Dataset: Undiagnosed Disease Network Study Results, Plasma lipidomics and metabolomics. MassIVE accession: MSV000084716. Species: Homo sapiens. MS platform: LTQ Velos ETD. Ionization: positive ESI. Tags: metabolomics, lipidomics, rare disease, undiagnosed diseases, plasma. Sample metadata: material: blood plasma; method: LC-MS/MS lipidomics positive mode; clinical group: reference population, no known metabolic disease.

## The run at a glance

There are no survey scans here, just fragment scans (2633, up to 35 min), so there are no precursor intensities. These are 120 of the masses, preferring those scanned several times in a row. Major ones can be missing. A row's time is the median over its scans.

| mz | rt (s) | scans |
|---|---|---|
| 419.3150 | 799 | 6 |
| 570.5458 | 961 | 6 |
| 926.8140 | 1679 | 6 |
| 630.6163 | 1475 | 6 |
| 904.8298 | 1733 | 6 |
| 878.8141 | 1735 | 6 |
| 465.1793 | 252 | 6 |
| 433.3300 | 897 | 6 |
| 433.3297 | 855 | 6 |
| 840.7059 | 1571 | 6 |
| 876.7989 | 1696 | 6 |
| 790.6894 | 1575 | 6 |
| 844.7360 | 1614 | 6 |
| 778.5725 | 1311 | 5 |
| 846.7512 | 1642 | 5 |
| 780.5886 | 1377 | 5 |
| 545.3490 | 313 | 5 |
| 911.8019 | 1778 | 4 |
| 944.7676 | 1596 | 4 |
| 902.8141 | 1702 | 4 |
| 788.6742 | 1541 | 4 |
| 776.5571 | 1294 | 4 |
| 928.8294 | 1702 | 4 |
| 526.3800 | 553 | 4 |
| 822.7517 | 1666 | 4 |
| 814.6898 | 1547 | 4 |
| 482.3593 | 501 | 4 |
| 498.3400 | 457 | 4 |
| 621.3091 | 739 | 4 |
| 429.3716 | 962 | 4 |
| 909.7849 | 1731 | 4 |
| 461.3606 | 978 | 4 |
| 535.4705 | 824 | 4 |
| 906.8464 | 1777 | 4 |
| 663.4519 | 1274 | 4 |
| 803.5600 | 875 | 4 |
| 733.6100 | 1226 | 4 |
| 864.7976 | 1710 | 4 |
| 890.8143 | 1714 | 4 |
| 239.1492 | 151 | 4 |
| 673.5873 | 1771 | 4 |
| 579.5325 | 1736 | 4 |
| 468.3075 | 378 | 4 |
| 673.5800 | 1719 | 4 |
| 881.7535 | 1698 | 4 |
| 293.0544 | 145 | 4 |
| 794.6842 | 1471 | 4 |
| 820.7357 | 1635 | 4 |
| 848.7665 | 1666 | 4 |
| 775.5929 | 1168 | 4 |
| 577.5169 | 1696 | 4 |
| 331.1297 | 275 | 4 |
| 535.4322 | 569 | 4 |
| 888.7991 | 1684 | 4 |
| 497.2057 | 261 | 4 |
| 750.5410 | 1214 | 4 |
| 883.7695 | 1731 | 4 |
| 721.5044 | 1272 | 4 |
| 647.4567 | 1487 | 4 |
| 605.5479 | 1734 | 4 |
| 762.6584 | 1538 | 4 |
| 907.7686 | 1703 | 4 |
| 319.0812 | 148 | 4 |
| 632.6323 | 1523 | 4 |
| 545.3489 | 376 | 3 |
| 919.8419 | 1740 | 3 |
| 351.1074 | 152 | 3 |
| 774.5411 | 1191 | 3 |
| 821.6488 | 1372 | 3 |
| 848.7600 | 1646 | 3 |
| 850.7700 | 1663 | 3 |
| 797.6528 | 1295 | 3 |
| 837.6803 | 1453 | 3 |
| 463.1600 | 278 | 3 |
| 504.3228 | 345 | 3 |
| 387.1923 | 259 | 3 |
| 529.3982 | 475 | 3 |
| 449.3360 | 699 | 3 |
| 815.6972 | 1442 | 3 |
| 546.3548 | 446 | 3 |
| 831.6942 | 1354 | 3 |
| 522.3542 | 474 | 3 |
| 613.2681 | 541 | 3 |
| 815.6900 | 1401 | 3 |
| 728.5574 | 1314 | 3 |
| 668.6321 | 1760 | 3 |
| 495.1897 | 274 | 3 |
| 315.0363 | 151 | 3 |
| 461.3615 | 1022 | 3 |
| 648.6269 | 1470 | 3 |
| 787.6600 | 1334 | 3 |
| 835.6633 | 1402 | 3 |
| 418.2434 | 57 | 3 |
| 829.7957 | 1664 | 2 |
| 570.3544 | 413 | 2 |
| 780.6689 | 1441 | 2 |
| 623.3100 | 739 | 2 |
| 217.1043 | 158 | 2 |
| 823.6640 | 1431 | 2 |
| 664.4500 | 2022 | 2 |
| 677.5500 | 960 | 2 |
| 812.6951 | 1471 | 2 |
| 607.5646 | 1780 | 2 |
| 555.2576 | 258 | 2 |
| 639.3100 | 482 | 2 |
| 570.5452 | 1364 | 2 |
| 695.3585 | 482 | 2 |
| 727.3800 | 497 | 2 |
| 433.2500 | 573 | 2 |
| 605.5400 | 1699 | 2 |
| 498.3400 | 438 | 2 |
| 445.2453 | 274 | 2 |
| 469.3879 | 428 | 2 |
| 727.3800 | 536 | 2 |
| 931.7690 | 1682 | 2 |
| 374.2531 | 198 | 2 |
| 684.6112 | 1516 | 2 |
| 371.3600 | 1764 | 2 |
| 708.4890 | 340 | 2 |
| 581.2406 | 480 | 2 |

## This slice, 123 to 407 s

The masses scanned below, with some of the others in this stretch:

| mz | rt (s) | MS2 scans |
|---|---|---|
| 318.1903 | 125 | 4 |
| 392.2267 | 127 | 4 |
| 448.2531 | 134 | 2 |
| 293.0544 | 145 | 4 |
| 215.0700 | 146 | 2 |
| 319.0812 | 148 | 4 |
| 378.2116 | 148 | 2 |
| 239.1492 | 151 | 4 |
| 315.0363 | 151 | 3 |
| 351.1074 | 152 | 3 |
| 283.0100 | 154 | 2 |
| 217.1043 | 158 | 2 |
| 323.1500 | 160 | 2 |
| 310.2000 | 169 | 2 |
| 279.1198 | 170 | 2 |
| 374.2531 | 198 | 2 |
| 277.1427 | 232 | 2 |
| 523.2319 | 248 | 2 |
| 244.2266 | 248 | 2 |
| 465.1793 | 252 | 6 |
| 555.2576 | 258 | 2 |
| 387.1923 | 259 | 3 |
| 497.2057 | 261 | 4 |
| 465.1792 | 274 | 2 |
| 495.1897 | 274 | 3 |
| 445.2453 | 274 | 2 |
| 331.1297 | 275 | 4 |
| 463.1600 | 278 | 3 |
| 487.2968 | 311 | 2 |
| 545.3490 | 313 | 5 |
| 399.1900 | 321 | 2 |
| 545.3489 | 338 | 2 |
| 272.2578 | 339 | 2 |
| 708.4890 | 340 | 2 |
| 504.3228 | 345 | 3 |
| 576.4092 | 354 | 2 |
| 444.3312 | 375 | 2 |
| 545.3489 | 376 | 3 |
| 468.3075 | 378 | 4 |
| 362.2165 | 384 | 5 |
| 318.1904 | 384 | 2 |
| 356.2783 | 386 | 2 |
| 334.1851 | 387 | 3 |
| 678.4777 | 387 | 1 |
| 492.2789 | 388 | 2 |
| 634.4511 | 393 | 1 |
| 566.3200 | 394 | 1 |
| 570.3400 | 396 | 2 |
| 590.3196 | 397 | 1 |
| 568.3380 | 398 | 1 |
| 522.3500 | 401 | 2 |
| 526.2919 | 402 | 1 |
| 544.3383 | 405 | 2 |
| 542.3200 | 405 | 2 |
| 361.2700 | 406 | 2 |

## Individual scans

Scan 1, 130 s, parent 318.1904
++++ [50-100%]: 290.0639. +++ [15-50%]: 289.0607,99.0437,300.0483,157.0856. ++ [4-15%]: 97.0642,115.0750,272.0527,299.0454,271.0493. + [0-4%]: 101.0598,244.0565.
The ion is C15H28NO6+. A better scan would help confirm this.

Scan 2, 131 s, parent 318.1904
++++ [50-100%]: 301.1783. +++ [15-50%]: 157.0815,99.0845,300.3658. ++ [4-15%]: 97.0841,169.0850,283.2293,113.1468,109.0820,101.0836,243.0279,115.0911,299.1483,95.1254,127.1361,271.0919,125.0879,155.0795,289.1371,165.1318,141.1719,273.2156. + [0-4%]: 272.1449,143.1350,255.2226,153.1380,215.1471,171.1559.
The ion is C15H28NO6+. A better scan would help confirm this. Some main peaks are unassigned, so the spectrum may be mixed.

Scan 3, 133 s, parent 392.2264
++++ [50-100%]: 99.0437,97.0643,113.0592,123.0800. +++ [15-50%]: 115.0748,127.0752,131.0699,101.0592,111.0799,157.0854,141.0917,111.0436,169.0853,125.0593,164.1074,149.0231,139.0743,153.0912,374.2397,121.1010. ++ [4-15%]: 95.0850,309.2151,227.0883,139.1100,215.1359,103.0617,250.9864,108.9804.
Best ion formula, uncertain: C18H34NO8+.
Assigned peaks:
- 169.0853 = C9H13O3+
- 164.1074 = C10H14NO+
- 157.0854 = C8H13O3+
- 153.0912 = C9H13O2+
- 149.0231 = C8H5O3+
- 141.0917 = C8H13O2+
- 139.0743 = C8H11O2+
- 131.0699 = C6H11O3+
- 127.0752 = C7H11O2+
- 125.0593 = C7H9O2+
- 123.0800 = C8H11O+
- 121.1010 = C9H13+
- 115.0748 = C6H11O2+
- 113.0592 = C6H9O2+
- 111.0799 = C7H11O+
- 111.0436 = C6H7O2+
- 101.0592 = C5H9O2+
- 99.0437 = C5H7O2+
- 97.0643 = C6H9O+
- 95.0850 = C7H11+

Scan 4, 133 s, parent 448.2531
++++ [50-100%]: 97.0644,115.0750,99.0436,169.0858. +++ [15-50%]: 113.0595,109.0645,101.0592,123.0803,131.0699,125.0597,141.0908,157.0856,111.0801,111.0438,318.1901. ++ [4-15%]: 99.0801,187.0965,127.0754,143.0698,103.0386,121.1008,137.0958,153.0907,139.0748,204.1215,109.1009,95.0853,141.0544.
Best ion formula, uncertain: C21H38NO9+.
Assigned peaks:
- 318.1901 = C15H28NO6+
- 187.0965 = C9H15O4+
- 169.0858 = C9H13O3+
- 157.0856 = C8H13O3+
- 153.0907 = C9H13O2+
- 143.0698 = C7H11O3+
- 141.0908 = C8H13O2+
- 141.0544 = C7H9O3+
- 139.0748 = C8H11O2+
- 137.0958 = C9H13O+
- 131.0699 = C6H11O3+
- 127.0754 = C7H11O2+
- 125.0597 = C7H9O2+
- 123.0803 = C8H11O+
- 121.1008 = C9H13+
- 115.0750 = C6H11O2+
- 113.0595 = C6H9O2+
- 111.0801 = C7H11O+
- 111.0438 = C6H7O2+
- 109.1009 = C8H13+
- 109.0645 = C7H9O+
- 103.0386 = C4H7O3+
- 101.0592 = C5H9O2+
- 99.0801 = C6H11O+
- 99.0436 = C5H7O2+
- 97.0644 = C6H9O+
- 95.0853 = C7H11+

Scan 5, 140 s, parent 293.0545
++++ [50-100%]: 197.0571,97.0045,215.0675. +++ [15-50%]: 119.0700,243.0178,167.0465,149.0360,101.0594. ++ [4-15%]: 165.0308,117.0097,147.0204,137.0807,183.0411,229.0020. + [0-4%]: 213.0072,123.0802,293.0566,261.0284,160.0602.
Reads as inorganic or metal-containing ion. A better scan would help confirm this.

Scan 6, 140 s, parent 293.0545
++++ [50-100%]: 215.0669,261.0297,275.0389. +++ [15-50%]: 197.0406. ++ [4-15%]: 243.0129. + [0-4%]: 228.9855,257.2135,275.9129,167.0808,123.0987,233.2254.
Reads as inorganic or metal-containing ion. A better scan would help confirm this.

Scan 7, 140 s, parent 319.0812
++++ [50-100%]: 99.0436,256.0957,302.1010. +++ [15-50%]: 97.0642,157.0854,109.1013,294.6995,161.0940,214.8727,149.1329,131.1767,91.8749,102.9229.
Small ions: 109.1013 C8H13+, 99.0436 C5H7O2+.

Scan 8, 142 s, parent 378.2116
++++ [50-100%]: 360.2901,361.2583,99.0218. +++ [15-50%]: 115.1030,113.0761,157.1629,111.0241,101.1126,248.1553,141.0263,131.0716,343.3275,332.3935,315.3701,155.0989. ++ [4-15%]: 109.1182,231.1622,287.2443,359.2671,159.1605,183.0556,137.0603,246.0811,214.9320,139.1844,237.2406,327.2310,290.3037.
Small ions: 159.1605 C7H19N4+.

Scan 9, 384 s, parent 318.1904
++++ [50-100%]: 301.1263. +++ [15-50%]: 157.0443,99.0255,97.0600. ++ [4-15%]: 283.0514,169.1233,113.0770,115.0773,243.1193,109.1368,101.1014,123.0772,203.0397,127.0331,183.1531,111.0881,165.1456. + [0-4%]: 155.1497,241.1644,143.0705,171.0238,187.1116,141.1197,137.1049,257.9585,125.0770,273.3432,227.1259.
The ion is C15H28NO6+. A better scan would help confirm this. Some main peaks are unassigned, so the spectrum may be mixed.

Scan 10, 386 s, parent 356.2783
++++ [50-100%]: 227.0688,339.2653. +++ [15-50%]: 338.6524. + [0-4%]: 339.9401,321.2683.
Best ion formula, uncertain: C20H38NO4+. A better scan would help confirm this. Some main peaks are unassigned, so the spectrum may be mixed.

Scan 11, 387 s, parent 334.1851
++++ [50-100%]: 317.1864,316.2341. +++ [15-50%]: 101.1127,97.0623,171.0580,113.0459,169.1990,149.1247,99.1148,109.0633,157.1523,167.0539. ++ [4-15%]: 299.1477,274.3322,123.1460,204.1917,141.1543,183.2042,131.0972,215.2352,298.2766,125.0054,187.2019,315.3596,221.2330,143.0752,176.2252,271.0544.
The ion is C15H28NO7+. A better scan would help confirm this. Some main peaks are unassigned, so the spectrum may be mixed.

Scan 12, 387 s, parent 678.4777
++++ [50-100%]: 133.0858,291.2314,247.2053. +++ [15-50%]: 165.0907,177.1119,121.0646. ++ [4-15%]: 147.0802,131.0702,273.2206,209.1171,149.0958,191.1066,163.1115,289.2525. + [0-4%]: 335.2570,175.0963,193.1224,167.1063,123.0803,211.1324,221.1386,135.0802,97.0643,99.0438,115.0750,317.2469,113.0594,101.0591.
[M+NH4]+ of C35H64O11; a weak lead is CCCCCCCCCc1ccc(OCCOCCOCCOCCOCCOCCOCCOCCOCCOCCO)cc1 or something close to it. Class: Phenol ethers.
Assigned peaks:
- 291.2314 = C19H31O2+
- 289.2525 = C20H33O+
- 273.2206 = C19H29O+
- 247.2053 = C17H27O+
- 209.1171 = C12H17O3+
- 191.1066 = C12H15O2+
- 177.1119 = C8H17O4+
- 165.0907 = C10H13O2+
- 163.1115 = C11H15O+
- 149.0958 = C10H13O+
- 147.0802 = C10H11O+
- 133.0858 = C6H13O3+
- 131.0702 = C6H11O3+
- 121.0646 = C8H9O+
Chance of each structure for C35H64O11 [M+NH4]+:
- CCCCCCCCCc1ccc(OCCOCCOCCOCCOCCOCCOCCOCCOCCOCCO)cc1, p=34%
- CC(C)CC(C)CC(C)c1ccc(OCCOCCOCCOCCOCCOCCOCCOCCOCCOCCO)cc1, p=6%
- CCC(C)CCC(CC)c1ccc(OCCOCCOCCOCCOCCOCCOCCOCCOCCOCCO)cc1, p=6%
- CCCCCCC(C)(C)c1ccc(OCCOCCOCCOCCOCCOCCOCCOCCOCCOCCO)cc1, p=4%
- CC(C)CCCCCCc1ccc(OCCOCCOCCOCCOCCOCCOCCOCCOCCOCCO)cc1, p=3%
- something else, p=47%

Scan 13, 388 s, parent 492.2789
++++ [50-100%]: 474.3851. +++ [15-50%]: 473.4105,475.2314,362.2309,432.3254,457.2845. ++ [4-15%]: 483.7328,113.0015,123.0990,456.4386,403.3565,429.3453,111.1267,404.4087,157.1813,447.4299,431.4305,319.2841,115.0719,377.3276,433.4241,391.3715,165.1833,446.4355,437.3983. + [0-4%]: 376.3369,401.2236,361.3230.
The ion is C23H42NO10+. A better scan would help confirm this. Some main peaks are unassigned, so the spectrum may be mixed.

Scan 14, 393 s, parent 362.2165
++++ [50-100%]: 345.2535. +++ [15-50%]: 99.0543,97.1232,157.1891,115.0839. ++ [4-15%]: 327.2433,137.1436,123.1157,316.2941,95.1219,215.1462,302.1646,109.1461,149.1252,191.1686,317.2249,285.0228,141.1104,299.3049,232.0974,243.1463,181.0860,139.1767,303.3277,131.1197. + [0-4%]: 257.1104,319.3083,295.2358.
The ion is C17H32NO7+. A better scan would help confirm this.

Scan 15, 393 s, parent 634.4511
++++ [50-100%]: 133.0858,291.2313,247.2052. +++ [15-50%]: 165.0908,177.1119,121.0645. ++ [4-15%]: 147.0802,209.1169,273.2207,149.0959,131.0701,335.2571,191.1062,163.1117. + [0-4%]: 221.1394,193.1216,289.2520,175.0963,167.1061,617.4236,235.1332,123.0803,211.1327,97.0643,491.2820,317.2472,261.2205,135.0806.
Tentatively Nonoxynol-9, CCCCCCCCCc1ccc(OCCOCCOCCOCCOCCOCCOCCOCCOCCO)cc1 (C33H60O10, [M+NH4]+).
Assigned peaks:
- 335.2571 = C21H35O3+
- 291.2313 = C19H31O2+
- 273.2207 = C19H29O+
- 247.2052 = C17H27O+
- 209.1169 = C12H17O3+
- 191.1062 = C12H15O2+
- 177.1119 = C8H17O4+
- 165.0908 = C10H13O2+
- 163.1117 = C11H15O+
- 149.0959 = C10H13O+
- 147.0802 = C10H11O+
- 133.0858 = C6H13O3+
- 131.0701 = C6H11O3+
- 121.0645 = C8H9O+
Chance of each structure for C33H60O10 [M+NH4]+:
- Nonoxynol-9, CCCCCCCCCc1ccc(OCCOCCOCCOCCOCCOCCOCCOCCOCCO)cc1, p=52%
- CCC(C)CCC(CC)c1ccc(OCCOCCOCCOCCOCCOCCOCCOCCOCCO)cc1, p=7%
- CCC(C)CC(C)(CC)c1ccc(OCCOCCOCCOCCOCCOCCOCCOCCOCCO)cc1, p=6%
- CCCCCCC(C)(C)c1ccc(OCCOCCOCCOCCOCCOCCOCCOCCOCCO)cc1, p=5%
- something else, p=30%

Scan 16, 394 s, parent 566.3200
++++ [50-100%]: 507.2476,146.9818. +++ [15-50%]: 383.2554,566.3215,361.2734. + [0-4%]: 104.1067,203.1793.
Probably LPC 20:4, C28H50NO7P, as [M+Na]+.
Assigned peaks:
- 566.3215 = C28H50NNaO7P+ precursor
- 507.2476 = C25H41NaO7P+ (loss of C3H9N)
- 361.2734 = C23H37O3+
- 146.9818 = C2H5NaO4P+

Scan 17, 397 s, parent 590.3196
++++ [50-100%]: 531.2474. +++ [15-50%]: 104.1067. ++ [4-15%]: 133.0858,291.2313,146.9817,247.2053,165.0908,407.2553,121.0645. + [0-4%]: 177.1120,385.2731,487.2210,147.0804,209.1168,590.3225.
A weak lead: LPC 22:6, C30H50NO7P, [M+Na]+.
Assigned peaks:
- 590.3225 = C30H50NNaO7P+ precursor
- 531.2474 = C27H41NaO7P+ (loss of C3H9N)
- 291.2313 = C19H31O2+
- 247.2053 = C17H27O+
- 165.0908 = C10H13O2+
- 146.9817 = C2H5NaO4P+
- 121.0645 = C8H9O+
- 104.1067 = C5H14NO+

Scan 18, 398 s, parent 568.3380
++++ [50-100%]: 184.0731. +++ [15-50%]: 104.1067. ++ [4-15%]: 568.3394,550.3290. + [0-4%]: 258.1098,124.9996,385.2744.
Comes out with scan 17, and together they fit one molecule, C30H50NO7P, as [M+Na]+ there and [M+H]+ here. Level 3: LPC 22:6 | C30H50NO7P | [M+H]+. Double-bond position and branching are not determined.
Assigned peaks:
- 568.3394 = C30H51NO7P+ precursor
- 550.3290 = C30H49NO6P+ (loss of H2O)
- 184.0731 = C5H15NO4P+
- 104.1067 = C5H14NO+

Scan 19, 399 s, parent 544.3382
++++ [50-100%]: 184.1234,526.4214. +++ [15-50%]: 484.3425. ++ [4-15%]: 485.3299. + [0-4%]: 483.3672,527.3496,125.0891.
Best ion formula, uncertain: C28H51NO7P+. A better scan would help confirm this.

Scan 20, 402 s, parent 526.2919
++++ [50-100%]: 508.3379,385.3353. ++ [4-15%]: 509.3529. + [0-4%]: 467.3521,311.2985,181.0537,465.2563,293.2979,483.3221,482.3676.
Best ion formula, uncertain: C27H45NO7P+. A better scan would help confirm this.

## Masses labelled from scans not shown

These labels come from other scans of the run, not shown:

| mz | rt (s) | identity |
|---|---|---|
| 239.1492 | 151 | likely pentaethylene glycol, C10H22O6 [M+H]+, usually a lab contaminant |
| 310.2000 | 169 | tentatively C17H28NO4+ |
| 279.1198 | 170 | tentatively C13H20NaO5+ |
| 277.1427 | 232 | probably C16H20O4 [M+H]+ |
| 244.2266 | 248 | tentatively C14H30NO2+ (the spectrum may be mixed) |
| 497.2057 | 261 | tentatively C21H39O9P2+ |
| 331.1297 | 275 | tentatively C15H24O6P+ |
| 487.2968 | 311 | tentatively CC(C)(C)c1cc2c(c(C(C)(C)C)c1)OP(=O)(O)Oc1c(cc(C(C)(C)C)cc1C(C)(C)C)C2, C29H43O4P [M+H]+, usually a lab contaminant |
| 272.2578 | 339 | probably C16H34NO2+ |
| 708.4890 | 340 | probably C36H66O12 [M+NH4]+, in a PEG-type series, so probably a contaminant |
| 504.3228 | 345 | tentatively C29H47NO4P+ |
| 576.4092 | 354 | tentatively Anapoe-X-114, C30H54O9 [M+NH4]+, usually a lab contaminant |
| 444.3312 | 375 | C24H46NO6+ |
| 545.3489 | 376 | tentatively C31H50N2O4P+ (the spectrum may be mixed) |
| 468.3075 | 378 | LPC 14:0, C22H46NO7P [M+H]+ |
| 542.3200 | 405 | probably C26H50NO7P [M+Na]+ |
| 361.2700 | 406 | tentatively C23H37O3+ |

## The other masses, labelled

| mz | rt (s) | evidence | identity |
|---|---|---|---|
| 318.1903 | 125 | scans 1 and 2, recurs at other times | probably C15H28NO6+ (perhaps background, or a peak's tail) |
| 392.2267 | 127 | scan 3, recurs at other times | tentatively C18H34NO8+ (perhaps background, or a peak's tail) |
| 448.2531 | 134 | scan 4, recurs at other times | tentatively C21H38NO9+ (perhaps background, or a peak's tail) |
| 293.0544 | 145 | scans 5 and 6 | probably an inorganic or metal-containing ion |
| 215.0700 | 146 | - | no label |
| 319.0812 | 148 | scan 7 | no label |
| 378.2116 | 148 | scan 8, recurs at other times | no label (perhaps background, or a peak's tail) |
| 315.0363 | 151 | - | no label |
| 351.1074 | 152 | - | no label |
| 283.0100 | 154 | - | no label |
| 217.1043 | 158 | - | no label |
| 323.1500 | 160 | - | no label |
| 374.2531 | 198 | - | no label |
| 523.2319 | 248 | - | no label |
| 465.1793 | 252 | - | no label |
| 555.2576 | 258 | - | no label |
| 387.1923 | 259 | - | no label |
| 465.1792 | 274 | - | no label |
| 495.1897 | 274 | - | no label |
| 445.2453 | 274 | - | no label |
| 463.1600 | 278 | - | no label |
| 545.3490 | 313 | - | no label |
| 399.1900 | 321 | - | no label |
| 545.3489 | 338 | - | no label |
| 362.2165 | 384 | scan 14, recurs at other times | probably C17H32NO7+ (perhaps background, or a peak's tail) |
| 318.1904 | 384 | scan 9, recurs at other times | probably C15H28NO6+ (the spectrum may be mixed) (perhaps background, or a peak's tail) |
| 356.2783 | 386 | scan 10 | tentatively C20H38NO4+ (the spectrum may be mixed) |
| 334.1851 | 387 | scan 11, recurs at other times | probably C15H28NO7+ (the spectrum may be mixed) (perhaps background, or a peak's tail) |
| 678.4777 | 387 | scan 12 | tentatively CCCCCCCCCc1ccc(OCCOCCOCCOCCOCCOCCOCCOCCOCCOCCO)cc1 or an isomer, C35H64O11 [M+NH4]+, usually a lab contaminant |
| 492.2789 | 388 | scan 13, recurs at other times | probably C23H42NO10+ (the spectrum may be mixed) (perhaps background, or a peak's tail) |
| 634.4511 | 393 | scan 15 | tentatively Nonoxynol-9, C33H60O10 [M+NH4]+, usually a lab contaminant |
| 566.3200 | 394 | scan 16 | likely LPC 20:4, C28H50NO7P [M+Na]+ |
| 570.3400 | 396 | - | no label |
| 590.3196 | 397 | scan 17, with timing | probably [M+Na]+ of the molecule that gives 568.3380 (LPC 22:6) |
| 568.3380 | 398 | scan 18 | LPC 22:6, C30H50NO7P [M+H]+ |
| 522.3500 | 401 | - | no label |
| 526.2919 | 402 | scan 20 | tentatively C27H45NO7P+ |
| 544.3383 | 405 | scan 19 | tentatively C28H51NO7P+ |

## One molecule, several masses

- At 398 s, 2 masses probably come from one molecule, LPC 22:6 (C30H50NO7P): 568.3380 [M+H]+ and 590.3196 [M+Na]+.